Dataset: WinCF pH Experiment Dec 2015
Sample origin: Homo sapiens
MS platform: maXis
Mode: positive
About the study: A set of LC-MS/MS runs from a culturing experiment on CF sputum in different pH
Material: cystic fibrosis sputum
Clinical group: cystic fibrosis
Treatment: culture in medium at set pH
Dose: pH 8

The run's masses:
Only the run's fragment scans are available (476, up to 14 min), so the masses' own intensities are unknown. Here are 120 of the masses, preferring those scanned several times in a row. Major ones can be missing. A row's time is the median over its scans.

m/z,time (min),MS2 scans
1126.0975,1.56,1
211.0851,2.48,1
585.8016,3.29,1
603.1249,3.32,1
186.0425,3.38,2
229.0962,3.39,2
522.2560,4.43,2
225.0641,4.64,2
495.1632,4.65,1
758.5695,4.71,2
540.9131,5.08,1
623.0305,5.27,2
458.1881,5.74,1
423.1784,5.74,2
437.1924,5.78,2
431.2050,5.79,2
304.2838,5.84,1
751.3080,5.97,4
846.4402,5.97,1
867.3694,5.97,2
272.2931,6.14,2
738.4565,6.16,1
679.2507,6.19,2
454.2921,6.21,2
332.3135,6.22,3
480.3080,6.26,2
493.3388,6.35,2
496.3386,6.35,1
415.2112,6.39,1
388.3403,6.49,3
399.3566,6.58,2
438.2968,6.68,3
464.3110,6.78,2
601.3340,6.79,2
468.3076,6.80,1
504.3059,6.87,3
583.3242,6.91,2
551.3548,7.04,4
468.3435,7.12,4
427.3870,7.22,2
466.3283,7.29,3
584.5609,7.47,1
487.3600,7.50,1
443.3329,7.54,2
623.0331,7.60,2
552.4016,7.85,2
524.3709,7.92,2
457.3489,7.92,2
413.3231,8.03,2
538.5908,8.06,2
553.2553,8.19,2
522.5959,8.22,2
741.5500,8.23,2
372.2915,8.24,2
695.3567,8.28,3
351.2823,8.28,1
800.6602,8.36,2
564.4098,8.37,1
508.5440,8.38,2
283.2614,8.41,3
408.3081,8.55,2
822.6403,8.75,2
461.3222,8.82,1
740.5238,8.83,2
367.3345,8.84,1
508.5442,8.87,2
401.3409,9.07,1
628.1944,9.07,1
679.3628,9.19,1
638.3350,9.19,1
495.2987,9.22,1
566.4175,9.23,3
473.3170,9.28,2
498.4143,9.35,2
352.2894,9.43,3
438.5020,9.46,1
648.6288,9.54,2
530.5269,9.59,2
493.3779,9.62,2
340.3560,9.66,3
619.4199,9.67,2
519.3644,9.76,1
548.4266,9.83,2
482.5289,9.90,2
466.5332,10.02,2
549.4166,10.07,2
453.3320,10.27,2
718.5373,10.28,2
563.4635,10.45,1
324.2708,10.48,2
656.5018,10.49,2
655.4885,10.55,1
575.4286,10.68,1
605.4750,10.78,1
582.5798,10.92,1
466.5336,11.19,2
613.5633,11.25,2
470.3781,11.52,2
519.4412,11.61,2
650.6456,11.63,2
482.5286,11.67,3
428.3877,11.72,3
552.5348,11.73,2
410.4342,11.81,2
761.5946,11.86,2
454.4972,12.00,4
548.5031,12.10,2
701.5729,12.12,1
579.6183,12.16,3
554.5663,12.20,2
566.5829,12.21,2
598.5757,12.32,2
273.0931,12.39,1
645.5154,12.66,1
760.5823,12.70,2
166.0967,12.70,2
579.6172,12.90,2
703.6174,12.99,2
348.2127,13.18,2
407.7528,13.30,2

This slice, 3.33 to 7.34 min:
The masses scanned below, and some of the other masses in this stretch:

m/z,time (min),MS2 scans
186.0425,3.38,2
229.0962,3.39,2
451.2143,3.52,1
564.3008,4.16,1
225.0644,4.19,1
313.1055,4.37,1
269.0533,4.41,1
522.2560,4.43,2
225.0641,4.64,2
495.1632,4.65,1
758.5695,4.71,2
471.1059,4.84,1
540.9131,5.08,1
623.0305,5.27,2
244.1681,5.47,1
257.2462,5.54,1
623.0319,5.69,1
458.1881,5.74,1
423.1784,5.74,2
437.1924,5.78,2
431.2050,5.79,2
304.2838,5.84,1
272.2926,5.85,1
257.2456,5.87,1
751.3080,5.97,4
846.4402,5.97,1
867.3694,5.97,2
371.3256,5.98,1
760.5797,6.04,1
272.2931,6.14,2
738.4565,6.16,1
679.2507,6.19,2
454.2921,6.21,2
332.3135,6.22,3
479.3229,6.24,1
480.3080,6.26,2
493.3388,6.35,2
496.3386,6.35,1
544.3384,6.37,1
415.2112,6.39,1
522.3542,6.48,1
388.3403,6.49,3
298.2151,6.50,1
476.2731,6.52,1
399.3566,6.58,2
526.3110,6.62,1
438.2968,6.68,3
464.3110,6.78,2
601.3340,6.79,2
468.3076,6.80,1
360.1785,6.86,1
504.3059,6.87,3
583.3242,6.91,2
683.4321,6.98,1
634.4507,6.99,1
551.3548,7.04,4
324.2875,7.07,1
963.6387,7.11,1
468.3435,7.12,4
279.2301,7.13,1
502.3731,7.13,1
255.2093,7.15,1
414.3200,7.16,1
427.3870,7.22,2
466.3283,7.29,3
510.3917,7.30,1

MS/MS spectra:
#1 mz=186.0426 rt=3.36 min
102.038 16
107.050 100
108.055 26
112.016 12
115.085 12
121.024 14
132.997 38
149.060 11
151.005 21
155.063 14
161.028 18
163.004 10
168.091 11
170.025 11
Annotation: Losses from the precursor: H2O + NH3 to 151.005. By mass alone: 107.050 C7H7O+. No formula scored well. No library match.

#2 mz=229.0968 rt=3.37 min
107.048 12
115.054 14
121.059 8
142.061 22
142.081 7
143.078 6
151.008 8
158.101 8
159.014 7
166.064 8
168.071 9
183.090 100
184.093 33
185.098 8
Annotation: Tentatively CC1=NC(C(=O)O)Cc2c1[nH]c1ccccc21 (C13H12N2O2, [M+H]+). A better scan would help confirm this.
Assigned peaks:
107.048: C7H7O+ (loss of C6H6N2O)
115.054: C9H7+ (loss of C4H6N2O2)
166.064: C12H8N+ (loss of CH5NO2)
183.090: C12H11N2+ (loss of CH2O2)
Chance of each structure for C13H12N2O2 [M+H]+:
0.65 CC1=NC(C(=O)O)Cc2c1[nH]c1ccccc21
0.35 none of these

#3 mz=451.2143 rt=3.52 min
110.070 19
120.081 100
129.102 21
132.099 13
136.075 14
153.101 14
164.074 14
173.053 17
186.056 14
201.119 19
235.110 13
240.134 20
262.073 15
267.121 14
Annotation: By mass alone: 120.081 C8H10N+, 110.070 C5H8N3+. Possible markers: 120.081 (phenylalanine immonium), 110.070 (histidine immonium). No formula scored well. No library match.

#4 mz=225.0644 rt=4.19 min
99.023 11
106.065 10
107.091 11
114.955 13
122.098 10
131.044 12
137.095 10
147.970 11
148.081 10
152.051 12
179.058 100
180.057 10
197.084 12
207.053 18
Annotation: The ion is C13H9N2O2+.

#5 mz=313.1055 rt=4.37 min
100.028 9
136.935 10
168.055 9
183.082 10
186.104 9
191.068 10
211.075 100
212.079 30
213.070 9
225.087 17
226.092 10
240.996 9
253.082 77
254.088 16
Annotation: Likely formula C18H16O5 ([M+H]+, ion C18H17O5+). Much of the strong signal is not assigned to this ion.

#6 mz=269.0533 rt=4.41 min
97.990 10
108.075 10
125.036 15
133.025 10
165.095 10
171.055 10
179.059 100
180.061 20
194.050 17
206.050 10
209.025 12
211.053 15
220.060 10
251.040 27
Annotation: [M+H]+ of C14H8N2O4; a weak lead is Phenazine-1,6-dicarboxylic acid, O=C(O)c1cccc2nc3c(C(=O)O)cccc3nc12 or something close to it.

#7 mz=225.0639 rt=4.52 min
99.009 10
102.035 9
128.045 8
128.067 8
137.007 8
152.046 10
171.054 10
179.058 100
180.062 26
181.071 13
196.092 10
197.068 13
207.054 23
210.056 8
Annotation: The ion is C13H9N2O2+.

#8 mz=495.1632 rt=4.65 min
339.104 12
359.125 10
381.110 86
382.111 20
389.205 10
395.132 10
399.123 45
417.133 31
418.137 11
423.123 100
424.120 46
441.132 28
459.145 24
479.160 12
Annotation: Losses from the precursor: 2 H2O to 459.145, 3 H2O to 441.132. No formula scored well. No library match.

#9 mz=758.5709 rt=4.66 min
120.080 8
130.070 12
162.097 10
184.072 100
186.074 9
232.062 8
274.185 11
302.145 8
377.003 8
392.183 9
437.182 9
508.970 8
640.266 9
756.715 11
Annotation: Best ion formula, uncertain: C42H81NO8P+. A better scan would help confirm this.
Assigned peaks:
120.080: C8H10N+
184.072: C5H15NO4P+

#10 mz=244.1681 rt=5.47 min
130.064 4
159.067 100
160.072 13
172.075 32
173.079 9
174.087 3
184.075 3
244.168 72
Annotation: C16H21NO, seen as [M+H]+; assigned to HHQ, CCCCCCCc1cc(=O)c2ccccc2[nH]1.
Assigned peaks:
159.067: C10H9NO+•
172.075: C11H10NO+ (loss of C5H12)
244.168: precursor
Chance of each structure for C16H21NO [M+H]+:
0.99 HHQ, CCCCCCCc1cc(=O)c2ccccc2[nH]1
0.01 none of these

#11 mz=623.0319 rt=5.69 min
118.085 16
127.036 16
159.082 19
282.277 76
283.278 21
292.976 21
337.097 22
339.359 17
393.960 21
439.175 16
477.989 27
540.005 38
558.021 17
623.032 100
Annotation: By mass alone: 118.085 C5H12NO2+. No formula scored well. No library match.

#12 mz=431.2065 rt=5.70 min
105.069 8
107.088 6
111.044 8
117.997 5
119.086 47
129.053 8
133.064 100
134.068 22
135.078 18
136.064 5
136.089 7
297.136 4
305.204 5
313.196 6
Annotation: Likely formula C24H30O7 ([M+H]+, ion C24H31O7+). A better scan would help confirm this.
Assigned peaks:
105.069: C8H9+
111.044: C6H7O2+
119.086: C9H11+
133.064: C9H9O+

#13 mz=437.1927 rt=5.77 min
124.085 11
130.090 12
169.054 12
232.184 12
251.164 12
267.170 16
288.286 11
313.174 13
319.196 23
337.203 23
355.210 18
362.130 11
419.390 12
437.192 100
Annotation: Best ion formula, uncertain: C24H30NaO6+. Another ion of the same compound would help confirm this.

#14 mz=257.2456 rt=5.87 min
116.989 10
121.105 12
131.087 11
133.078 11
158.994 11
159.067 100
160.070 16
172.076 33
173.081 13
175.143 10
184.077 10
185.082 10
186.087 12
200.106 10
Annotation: Best ion formula, uncertain: C16H33O2+. Much of the strong signal is not assigned to this ion.

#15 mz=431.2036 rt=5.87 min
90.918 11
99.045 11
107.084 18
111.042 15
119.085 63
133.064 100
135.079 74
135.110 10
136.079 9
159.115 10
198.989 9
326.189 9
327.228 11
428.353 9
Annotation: Likely formula C24H30O7 ([M+H]+, ion C24H31O7+).
Assigned peaks:
99.045: C5H7O2+
119.085: C9H11+
133.064: C9H9O+
135.079: C9H11O+
159.115: C12H15+

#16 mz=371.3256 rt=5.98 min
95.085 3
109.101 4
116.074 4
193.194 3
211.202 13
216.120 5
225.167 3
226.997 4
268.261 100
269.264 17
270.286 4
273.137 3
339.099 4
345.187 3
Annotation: The ion is C21H43N2O3+.
Assigned peaks:
109.101: C8H13+
268.261: C17H34NO+ (loss of C4H9NO2)

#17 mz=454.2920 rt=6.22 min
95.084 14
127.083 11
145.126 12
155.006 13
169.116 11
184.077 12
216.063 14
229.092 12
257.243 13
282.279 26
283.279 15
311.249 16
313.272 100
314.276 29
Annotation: The ion is C21H45NO7P+.
Assigned peaks:
95.084: C7H11+
282.279: C18H36NO+ (loss of C3H9O6P)
313.272: C19H37O3+ (loss of C2H8NO4P)

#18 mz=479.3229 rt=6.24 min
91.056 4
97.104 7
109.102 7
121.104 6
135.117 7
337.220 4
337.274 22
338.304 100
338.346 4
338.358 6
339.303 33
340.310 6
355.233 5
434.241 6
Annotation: Losses from the precursor: C2H8NO4P to 338.304. By mass alone: 135.117 C10H15+. No formula scored well. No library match.

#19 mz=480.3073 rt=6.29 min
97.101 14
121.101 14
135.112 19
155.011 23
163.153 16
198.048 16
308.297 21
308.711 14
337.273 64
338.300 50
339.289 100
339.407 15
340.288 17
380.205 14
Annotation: Level 3: LPE 18:1 | C23H46NO7P | [M+H]+.
Assigned peaks:
97.101: C7H13+
121.101: C9H13+
155.011: C3H8O5P+
337.273: C21H37O3+
339.289: C21H39O3+ (loss of C2H8NO4P)

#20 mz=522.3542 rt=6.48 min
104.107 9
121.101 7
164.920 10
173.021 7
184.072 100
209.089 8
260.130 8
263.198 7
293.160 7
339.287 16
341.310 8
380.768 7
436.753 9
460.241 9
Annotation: Lipid: LPC 18:1 (C26H52NO7P, [M+H]+). The chain is known only by its carbons and double bonds.
Assigned peaks:
104.107: C5H14NO+
121.101: C9H13+
173.021: C3H10O6P+
184.072: C5H15NO4P+
263.198: C17H27O2+
339.287: C21H39O3+ (loss of C5H14NO4P)

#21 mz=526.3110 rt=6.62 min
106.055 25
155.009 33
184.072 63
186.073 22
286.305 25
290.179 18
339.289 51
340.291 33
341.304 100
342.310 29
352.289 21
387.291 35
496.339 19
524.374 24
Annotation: A weak lead: LPS 18:0, C24H48NO9P, [M+H]+.

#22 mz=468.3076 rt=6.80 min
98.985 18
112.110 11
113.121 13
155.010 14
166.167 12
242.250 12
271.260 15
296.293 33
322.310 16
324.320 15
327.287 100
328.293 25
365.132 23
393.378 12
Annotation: Level 3: LPE 17:0 | C22H46NO7P | [M+H]+.
Assigned peaks:
155.010: C3H8O5P+
296.293: C19H38NO+ (loss of C3H9O6P)
322.310: C21H40NO+
327.287: C20H39O3+ (loss of C2H8NO4P)

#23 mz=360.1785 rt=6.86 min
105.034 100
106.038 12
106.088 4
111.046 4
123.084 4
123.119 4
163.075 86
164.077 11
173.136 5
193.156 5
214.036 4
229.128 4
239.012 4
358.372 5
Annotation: Best ion formula, uncertain: C20H26NO5+. A better scan would help confirm this.
Assigned peaks:
105.034: C7H5O+
163.075: C10H11O2+ (loss of C10H15NO3)

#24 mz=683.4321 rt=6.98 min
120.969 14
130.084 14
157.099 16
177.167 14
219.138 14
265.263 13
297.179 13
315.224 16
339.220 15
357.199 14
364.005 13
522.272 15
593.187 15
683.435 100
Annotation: Best ion formula, uncertain: C35H64NaO11+. Another ion of the same compound would help confirm this.

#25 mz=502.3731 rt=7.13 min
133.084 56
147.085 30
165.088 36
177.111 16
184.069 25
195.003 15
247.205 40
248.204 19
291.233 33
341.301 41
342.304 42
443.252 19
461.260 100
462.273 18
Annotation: Best ion formula, uncertain: C27H52NO7+. A better scan would help confirm this. Much of the strong signal is not assigned to this ion.

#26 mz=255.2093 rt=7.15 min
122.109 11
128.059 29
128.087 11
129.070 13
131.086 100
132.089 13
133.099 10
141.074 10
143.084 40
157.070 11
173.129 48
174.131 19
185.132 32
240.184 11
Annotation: Best ion formula, uncertain: C19H27+.
Assigned peaks:
129.070: C10H9+ (loss of C9H18)
131.086: C10H11+ (loss of C9H16)
143.084: C11H11+ (loss of C8H16)
185.132: C14H17+ (loss of C5H10)

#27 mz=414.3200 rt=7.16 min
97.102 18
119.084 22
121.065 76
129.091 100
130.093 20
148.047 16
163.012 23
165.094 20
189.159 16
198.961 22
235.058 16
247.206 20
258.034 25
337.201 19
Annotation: Best ion formula, uncertain: C23H44NO5+. This spectrum alone may not be enough to confirm it. Much of the strong signal is not assigned to this ion.

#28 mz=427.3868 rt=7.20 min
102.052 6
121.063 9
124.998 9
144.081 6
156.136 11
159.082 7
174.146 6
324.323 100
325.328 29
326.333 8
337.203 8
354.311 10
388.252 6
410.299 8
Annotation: Best ion formula, uncertain: C25H51N2O3+.
Assigned peaks:
144.081: C10H10N+
324.323: C21H42NO+ (loss of C4H9NO2)
Chance of each structure for C25H50N2O3 [M+H]+:
0.42 carboxymethyl-dimethyl-[3-(octadecanoylamino)propyl]azanium, CCCCCCCCCCCCCCCCCC(=O)NCCC[N+](C)(C)CC(=O)[O-]
0.58 none of these

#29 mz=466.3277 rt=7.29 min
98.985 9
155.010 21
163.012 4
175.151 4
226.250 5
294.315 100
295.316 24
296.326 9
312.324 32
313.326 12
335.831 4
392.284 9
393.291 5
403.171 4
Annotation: A weak lead: LPE O-18:1, C23H48NO6P, [M+H]+. A better scan would help confirm this.
Assigned peaks:
155.010: C3H8O5P+
294.315: C20H40N+ (loss of C3H9O6P)
312.324: C20H42NO+ (loss of C3H7O5P)

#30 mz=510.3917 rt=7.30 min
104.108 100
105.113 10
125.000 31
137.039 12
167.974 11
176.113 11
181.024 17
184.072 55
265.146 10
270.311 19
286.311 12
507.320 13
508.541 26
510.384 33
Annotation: The ion is C26H57NO6P+.
Assigned peaks:
104.108: C5H14NO+
125.000: C2H6O4P+
181.024: C5H10O5P+
184.072: C5H15NO4P+
286.311: C18H40NO+
510.384: precursor

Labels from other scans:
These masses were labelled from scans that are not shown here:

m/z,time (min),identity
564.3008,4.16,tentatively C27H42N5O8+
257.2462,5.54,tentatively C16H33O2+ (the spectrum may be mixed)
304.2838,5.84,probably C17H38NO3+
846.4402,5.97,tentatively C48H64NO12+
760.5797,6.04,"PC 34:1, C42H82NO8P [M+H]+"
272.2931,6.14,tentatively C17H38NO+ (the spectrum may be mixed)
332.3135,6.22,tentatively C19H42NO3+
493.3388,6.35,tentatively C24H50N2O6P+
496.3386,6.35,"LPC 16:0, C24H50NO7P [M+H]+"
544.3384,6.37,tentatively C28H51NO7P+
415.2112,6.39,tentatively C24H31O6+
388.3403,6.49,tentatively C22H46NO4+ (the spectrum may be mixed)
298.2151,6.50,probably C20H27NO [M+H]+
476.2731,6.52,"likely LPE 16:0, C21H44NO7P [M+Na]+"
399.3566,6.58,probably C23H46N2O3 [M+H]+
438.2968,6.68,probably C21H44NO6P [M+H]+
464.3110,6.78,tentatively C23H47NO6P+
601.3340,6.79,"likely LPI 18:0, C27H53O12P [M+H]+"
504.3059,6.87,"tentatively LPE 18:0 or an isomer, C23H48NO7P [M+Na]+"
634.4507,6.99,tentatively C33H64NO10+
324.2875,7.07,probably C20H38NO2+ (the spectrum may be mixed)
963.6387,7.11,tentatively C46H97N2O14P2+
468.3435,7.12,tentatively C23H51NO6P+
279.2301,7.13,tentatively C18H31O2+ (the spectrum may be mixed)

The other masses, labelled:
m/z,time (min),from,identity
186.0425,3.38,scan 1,unassigned
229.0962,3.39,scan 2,"tentatively CC1=NC(C(=O)O)Cc2c1[nH]c1ccccc21, C13H12N2O2 [M+H]+"
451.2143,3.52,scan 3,unassigned
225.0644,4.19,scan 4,probably C13H9N2O2+
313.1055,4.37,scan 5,probably C18H16O5 [M+H]+ (the spectrum may be mixed)
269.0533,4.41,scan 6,"tentatively Phenazine-1,6-dicarboxylic acid or an isomer, C14H8N2O4 [M+H]+"
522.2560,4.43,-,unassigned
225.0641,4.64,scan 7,probably C13H9N2O2+
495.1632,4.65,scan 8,unassigned
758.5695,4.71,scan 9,tentatively C42H81NO8P+
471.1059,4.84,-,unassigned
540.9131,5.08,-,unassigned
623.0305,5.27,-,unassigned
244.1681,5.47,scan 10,"HHQ, C16H21NO [M+H]+"
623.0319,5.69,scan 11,unassigned
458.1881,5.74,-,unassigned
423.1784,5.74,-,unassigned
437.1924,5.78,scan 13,tentatively C24H30NaO6+
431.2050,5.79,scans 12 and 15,probably C24H30O7 [M+H]+
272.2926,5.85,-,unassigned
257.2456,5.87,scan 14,tentatively C16H33O2+ (the spectrum may be mixed)
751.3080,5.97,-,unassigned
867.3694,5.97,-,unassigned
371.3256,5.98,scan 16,C21H43N2O3+
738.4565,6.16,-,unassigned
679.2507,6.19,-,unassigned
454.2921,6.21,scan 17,C21H45NO7P+
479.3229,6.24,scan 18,unassigned
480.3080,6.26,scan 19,"LPE 18:1, C23H46NO7P [M+H]+"
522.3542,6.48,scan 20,"LPC 18:1, C26H52NO7P [M+H]+"
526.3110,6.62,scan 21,"tentatively LPS 18:0, C24H48NO9P [M+H]+"
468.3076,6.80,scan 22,"LPE 17:0, C22H46NO7P [M+H]+"
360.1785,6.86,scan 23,tentatively C20H26NO5+
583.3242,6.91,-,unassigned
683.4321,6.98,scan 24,tentatively C35H64NaO11+
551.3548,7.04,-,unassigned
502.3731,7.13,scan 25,tentatively C27H52NO7+ (the spectrum may be mixed)
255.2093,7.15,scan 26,tentatively C19H27+
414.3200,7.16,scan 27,tentatively C23H44NO5+ (the spectrum may be mixed)
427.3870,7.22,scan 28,tentatively C25H51N2O3+
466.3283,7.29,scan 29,"tentatively LPE O-18:1, C23H48NO6P [M+H]+"
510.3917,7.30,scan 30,C26H57NO6P+